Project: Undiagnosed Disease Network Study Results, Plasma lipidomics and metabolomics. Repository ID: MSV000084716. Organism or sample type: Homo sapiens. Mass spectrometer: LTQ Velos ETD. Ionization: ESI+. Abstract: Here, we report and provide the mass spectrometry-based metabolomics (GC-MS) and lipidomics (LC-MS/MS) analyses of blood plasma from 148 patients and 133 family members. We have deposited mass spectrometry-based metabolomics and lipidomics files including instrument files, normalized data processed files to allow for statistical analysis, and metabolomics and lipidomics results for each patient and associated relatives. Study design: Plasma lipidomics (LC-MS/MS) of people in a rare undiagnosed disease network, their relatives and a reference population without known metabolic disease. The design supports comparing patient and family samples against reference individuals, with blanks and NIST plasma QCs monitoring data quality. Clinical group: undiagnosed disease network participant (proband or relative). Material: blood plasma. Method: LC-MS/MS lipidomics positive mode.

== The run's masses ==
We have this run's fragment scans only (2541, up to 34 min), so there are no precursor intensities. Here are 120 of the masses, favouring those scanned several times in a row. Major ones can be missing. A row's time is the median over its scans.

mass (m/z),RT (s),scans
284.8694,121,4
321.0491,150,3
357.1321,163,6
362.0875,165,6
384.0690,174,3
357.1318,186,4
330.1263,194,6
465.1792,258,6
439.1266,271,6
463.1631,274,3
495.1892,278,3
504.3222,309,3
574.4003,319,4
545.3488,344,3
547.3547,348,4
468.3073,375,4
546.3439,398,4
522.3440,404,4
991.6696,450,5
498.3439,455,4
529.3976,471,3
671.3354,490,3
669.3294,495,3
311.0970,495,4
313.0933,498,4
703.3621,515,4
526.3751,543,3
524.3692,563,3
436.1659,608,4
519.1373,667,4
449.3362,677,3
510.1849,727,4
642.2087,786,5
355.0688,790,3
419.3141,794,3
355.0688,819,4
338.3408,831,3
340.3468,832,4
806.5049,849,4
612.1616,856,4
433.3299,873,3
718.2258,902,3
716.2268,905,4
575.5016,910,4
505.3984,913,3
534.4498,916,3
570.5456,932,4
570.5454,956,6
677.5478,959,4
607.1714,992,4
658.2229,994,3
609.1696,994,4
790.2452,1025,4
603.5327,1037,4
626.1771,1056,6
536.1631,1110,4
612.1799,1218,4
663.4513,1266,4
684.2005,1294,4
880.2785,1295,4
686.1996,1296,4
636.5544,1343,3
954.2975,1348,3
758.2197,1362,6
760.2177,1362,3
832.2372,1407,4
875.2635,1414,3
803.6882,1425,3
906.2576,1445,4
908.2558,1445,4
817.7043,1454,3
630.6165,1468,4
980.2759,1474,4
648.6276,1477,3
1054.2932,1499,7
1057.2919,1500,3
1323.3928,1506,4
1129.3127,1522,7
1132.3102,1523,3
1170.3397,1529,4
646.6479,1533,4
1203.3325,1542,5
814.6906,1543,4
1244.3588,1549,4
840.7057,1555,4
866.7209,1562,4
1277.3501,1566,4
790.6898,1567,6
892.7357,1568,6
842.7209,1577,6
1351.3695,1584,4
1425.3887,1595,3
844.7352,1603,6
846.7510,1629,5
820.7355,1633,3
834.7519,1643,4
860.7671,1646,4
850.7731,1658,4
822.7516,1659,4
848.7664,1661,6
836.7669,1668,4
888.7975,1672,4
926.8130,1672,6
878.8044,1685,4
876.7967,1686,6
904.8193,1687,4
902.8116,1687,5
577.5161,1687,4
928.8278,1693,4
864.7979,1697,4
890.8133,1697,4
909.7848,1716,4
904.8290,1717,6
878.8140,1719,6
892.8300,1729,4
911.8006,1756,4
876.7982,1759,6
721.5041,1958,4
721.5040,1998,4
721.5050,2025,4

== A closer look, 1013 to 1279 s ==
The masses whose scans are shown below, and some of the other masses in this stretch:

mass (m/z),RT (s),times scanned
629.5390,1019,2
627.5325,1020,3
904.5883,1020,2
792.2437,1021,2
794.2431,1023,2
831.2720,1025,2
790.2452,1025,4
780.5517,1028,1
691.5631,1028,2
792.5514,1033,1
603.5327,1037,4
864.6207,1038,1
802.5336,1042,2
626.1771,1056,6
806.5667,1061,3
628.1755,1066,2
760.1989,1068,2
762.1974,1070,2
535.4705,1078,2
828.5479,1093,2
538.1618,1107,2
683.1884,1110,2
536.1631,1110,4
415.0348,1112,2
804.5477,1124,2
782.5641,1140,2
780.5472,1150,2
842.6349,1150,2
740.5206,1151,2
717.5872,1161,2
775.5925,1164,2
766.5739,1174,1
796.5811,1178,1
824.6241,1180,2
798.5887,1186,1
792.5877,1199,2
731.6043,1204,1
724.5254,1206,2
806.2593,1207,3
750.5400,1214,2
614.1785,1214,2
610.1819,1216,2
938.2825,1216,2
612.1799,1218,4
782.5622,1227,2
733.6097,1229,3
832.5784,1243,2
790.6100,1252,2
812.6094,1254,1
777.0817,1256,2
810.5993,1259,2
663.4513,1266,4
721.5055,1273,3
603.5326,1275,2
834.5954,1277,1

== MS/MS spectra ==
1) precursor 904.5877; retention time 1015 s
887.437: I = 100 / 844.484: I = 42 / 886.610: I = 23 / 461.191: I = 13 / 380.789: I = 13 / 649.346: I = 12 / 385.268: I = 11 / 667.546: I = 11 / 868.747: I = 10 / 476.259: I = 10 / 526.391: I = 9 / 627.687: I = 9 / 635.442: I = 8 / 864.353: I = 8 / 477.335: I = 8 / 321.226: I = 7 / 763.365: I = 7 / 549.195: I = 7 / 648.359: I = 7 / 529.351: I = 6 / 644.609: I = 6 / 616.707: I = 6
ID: Ion formula probably C47H87NO13P+. A better scan would help confirm this. Some main peaks are unassigned, so the spectrum may be mixed.

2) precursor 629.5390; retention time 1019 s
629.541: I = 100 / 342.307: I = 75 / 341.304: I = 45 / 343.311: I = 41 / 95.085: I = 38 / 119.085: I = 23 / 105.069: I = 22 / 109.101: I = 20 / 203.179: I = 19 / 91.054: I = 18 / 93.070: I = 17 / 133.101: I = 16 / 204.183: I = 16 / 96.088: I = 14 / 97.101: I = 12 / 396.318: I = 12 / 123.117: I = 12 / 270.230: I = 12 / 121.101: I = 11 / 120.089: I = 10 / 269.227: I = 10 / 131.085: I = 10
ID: Ion formula probably C41H71O4+. What was isolated is the M+2 isotope of that ion.

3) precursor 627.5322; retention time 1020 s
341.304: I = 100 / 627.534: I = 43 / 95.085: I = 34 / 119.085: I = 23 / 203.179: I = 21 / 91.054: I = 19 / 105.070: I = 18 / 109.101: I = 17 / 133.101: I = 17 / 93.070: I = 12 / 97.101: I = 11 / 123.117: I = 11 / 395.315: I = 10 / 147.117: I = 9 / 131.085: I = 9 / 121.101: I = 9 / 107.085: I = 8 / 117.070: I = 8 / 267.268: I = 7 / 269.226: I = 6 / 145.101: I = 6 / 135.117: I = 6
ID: Ion formula probably C41H71O4+.
Fragment ions:
- 91.054 C7H7+
- 93.070 C7H9+
- 95.085 C7H11+
- 97.101 C7H13+
- 105.070 C8H9+
- 107.085 C8H11+
- 109.101 C8H13+
- 117.070 C9H9+
- 119.085 C9H11+
- 121.101 C9H13+
- 123.117 C9H15+
- 131.085 C10H11+
- 133.101 C10H13+
- 135.117 C10H15+
- 145.101 C11H13+
- 147.117 C11H15+
- 203.179 C15H23+
- 267.268 C18H35O+
- 269.226 C20H29+
- 341.304 C21H41O3+
- 395.315 C24H43O4+
- 627.534 C41H71O4+ precursor

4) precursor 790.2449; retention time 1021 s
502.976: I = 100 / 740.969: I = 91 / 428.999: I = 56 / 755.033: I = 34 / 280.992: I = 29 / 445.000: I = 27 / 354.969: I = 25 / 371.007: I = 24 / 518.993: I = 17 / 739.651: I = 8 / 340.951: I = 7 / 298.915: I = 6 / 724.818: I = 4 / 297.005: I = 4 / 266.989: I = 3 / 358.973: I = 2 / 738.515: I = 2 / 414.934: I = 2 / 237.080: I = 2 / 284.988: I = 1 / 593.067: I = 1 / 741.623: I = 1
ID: Reads as siloxane background ion. A better scan would help confirm this.

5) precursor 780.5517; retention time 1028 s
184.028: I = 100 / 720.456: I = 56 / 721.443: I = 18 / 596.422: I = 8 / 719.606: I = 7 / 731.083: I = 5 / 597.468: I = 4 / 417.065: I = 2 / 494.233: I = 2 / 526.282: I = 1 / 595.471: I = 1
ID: Ion formula probably C44H79NO8P+.
Fragment ions:
- 184.028 C8H9O3P+•

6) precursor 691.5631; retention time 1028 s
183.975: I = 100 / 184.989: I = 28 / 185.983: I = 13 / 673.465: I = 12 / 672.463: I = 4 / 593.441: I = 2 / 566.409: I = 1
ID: Reads as inorganic or metal-containing ion. A better scan would help confirm this.

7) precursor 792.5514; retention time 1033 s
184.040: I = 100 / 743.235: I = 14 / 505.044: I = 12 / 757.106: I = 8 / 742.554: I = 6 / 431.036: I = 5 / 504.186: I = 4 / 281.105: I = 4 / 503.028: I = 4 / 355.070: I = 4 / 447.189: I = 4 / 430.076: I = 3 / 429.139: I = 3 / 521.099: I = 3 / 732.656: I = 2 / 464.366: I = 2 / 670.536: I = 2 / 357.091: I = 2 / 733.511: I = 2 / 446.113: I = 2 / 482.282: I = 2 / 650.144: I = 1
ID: A weak lead: PE 40:5;O, C45H80NO9P, [M+H-H2O]+.
Fragment ions:
- 184.040 C11H6NO2+

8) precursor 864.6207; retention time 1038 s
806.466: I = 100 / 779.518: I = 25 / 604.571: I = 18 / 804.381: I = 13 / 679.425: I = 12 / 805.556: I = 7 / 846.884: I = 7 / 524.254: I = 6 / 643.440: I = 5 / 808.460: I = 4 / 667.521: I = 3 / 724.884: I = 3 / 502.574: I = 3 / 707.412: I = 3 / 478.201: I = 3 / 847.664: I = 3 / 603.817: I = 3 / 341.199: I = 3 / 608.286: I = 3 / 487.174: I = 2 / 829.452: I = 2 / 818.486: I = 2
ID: Ion formula probably C46H90NO11S+. A better scan would help confirm this. Some main peaks are unassigned, so the spectrum may be mixed.

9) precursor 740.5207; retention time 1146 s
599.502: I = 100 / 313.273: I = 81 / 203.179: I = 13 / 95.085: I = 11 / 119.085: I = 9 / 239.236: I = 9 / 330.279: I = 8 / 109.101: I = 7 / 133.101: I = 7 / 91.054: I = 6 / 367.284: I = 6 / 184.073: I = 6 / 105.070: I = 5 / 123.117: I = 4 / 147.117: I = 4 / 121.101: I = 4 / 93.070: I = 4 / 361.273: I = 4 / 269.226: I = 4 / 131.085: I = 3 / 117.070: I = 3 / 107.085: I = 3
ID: Composition C41H75NO8P+; not identified further. Likely class: Glycerophospholipids.
Fragment ions:
- 91.054 C7H7+
- 95.085 C7H11+
- 105.070 C8H9+
- 109.101 C8H13+
- 119.085 C9H11+
- 123.117 C9H15+
- 133.101 C10H13+
- 184.073 C5H15NO4P+
- 203.179 C15H23+
- 239.236 C16H31O+
- 313.273 C19H37O3+
- 330.279 C22H36NO+
- 367.284 C22H39O4+
- 599.502 C39H67O4+

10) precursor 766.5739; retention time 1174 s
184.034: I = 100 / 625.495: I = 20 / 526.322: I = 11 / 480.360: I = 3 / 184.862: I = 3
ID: Ion formula probably C44H81NO7P+. A better scan would help confirm this. Some main peaks are unassigned, so the spectrum may be mixed.

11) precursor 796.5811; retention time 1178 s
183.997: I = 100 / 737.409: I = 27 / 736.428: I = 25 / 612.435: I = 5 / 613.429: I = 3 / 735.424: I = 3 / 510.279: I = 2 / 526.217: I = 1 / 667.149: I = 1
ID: Ion formula probably C45H83NO8P+. A better scan would help confirm this. Some main peaks are unassigned, so the spectrum may be mixed.

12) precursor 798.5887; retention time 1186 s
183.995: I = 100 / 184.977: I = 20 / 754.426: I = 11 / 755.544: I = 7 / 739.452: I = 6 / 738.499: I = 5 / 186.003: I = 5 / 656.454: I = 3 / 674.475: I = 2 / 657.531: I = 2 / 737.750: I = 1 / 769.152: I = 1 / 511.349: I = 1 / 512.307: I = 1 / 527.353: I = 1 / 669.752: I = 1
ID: Ion formula probably C45H83NO8P+.

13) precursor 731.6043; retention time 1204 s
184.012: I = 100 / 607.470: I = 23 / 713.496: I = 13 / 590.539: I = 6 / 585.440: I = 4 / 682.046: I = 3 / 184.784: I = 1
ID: Composition C41H84N2O6P+; not identified further.

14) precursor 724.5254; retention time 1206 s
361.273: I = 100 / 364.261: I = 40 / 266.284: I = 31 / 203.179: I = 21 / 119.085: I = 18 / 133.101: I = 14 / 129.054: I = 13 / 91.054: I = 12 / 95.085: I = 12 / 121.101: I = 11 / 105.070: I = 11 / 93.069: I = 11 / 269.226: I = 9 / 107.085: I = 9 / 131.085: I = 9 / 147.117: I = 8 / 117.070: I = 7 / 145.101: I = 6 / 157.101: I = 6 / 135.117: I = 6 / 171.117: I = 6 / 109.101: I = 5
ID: Composition C41H75NO7P+; not identified further.
Fragment ions:
- 91.054 C7H7+
- 93.069 C7H9+
- 95.085 C7H11+
- 105.070 C8H9+
- 107.085 C8H11+
- 109.101 C8H13+
- 117.070 C9H9+
- 119.085 C9H11+
- 121.101 C9H13+
- 129.054 C6H9O3+
- 131.085 C10H11+
- 133.101 C10H13+
- 135.117 C10H15+
- 145.101 C11H13+
- 147.117 C11H15+
- 157.101 C12H13+
- 171.117 C13H15+
- 203.179 C15H23+
- 266.284 C18H36N+
- 269.226 C20H29+
- 361.273 C23H37O3+
- 364.261 C18H39NO4P+

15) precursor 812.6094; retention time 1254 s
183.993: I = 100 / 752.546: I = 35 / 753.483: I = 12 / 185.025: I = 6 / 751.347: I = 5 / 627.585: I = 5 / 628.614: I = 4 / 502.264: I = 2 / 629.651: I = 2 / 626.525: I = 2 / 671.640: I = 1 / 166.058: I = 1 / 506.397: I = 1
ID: Ion formula probably C44H88NNaO8P+. A better scan would help confirm this.

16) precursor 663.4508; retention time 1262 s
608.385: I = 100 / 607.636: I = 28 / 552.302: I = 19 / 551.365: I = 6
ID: Composition C42H64O4P+; not identified further. A better scan would help confirm this. Some main peaks are unassigned, so the spectrum may be mixed.

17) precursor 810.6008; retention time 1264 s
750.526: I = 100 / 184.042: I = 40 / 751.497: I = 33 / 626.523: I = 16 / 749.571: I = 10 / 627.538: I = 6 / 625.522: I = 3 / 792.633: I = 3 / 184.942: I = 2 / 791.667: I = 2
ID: Ion formula probably C46H85NO8P+. A better scan would help confirm this.

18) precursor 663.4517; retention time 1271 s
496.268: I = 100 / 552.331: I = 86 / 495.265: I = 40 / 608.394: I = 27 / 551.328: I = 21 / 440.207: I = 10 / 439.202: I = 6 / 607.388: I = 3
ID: [M+H]+ of C42H63O4P, probably Tris(2,4-di-tert-butylphenyl)phosphate, CC(C)(C)c1ccc(OP(=O)(Oc2ccc(C(C)(C)C)cc2C(C)(C)C)Oc2ccc(C(C)(C)C)cc2C(C)(C)C)c(C(C)(C)C)c1.

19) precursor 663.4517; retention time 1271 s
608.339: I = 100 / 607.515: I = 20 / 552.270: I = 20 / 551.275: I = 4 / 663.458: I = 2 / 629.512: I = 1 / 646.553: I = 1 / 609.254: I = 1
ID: Composition C42H64O4P+; not identified further. A better scan would help confirm this. Some main peaks are unassigned, so the spectrum may be mixed.

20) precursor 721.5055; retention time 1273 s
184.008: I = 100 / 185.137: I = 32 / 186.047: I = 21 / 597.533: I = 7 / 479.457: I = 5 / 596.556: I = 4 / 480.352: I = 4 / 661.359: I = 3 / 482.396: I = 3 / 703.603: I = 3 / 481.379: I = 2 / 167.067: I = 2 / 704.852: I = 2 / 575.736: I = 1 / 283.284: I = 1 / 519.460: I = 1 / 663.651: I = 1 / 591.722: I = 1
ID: Ion formula probably C38H73O12+. A better scan would help confirm this. Some main peaks are unassigned, so the spectrum may be mixed.

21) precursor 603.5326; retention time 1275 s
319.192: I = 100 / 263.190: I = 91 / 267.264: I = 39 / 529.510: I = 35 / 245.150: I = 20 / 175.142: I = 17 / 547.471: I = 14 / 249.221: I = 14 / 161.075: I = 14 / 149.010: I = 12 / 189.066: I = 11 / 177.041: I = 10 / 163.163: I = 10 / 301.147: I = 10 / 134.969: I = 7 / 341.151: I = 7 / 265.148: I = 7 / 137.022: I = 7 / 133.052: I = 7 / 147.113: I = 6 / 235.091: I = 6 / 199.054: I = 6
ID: Ion formula probably C39H71O4+. A better scan would help confirm this.

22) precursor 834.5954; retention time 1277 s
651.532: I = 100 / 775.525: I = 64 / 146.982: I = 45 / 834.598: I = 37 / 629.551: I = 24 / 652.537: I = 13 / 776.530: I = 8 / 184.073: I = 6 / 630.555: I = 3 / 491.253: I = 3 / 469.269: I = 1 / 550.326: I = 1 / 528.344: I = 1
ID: Ion formula probably C46H86NNaO8P+. Likely class: Glycerophospholipids.
Fragment ions:
- 146.982 C2H5NaO4P+
- 629.551 C41H73O4+
- 775.525 C43H77NaO8P+
- 834.598 C46H86NNaO8P+ precursor

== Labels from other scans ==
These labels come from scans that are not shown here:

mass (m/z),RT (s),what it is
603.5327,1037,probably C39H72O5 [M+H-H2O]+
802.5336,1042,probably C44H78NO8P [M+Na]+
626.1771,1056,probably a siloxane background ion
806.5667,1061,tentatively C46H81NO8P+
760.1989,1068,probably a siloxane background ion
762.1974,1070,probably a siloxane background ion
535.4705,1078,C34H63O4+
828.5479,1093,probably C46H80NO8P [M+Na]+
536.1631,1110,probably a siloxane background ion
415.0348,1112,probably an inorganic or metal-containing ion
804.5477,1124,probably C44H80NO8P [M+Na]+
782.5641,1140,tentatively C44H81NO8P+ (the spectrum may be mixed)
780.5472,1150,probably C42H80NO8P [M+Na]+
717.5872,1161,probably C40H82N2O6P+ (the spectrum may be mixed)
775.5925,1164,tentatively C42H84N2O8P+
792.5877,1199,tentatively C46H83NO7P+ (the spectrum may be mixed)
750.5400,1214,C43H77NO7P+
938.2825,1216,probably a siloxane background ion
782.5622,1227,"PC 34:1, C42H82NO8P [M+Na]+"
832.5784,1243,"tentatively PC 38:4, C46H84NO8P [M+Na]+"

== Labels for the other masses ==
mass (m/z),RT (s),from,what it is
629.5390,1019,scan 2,perhaps an isotope peak of C41H71O4+
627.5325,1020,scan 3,tentatively C41H71O4+
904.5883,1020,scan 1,tentatively C47H87NO13P+ (the spectrum may be mixed)
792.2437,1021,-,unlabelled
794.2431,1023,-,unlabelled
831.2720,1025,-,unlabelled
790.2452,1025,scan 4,probably a siloxane background ion
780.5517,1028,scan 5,tentatively C44H79NO8P+
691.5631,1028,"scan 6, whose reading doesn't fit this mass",unlabelled
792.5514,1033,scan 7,"tentatively PE 40:5;O, C45H80NO9P [M+H-H2O]+"
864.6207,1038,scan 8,tentatively C46H90NO11S+ (the spectrum may be mixed)
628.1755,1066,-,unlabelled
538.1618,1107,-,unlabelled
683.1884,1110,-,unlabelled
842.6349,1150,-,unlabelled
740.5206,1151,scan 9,C41H75NO8P+
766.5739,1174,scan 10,tentatively C44H81NO7P+ (the spectrum may be mixed)
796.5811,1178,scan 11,tentatively C45H83NO8P+ (the spectrum may be mixed)
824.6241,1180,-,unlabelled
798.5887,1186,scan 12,perhaps an isotope peak of C45H83NO8P+
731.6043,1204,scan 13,C41H84N2O6P+
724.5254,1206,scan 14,C41H75NO7P+
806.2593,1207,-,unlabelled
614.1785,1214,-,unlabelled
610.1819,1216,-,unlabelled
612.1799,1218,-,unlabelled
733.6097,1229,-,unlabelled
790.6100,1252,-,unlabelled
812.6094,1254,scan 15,tentatively C44H88NNaO8P+
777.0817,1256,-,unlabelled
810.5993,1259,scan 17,tentatively C46H85NO8P+
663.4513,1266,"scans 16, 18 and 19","likely Tris(2,4-di-tert-butylphenyl)phosphate, C42H63O4P [M+H]+, usually a lab contaminant"
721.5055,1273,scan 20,tentatively C38H73O12+ (the spectrum may be mixed)
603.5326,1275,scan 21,tentatively C39H71O4+
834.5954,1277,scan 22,tentatively C46H86NNaO8P+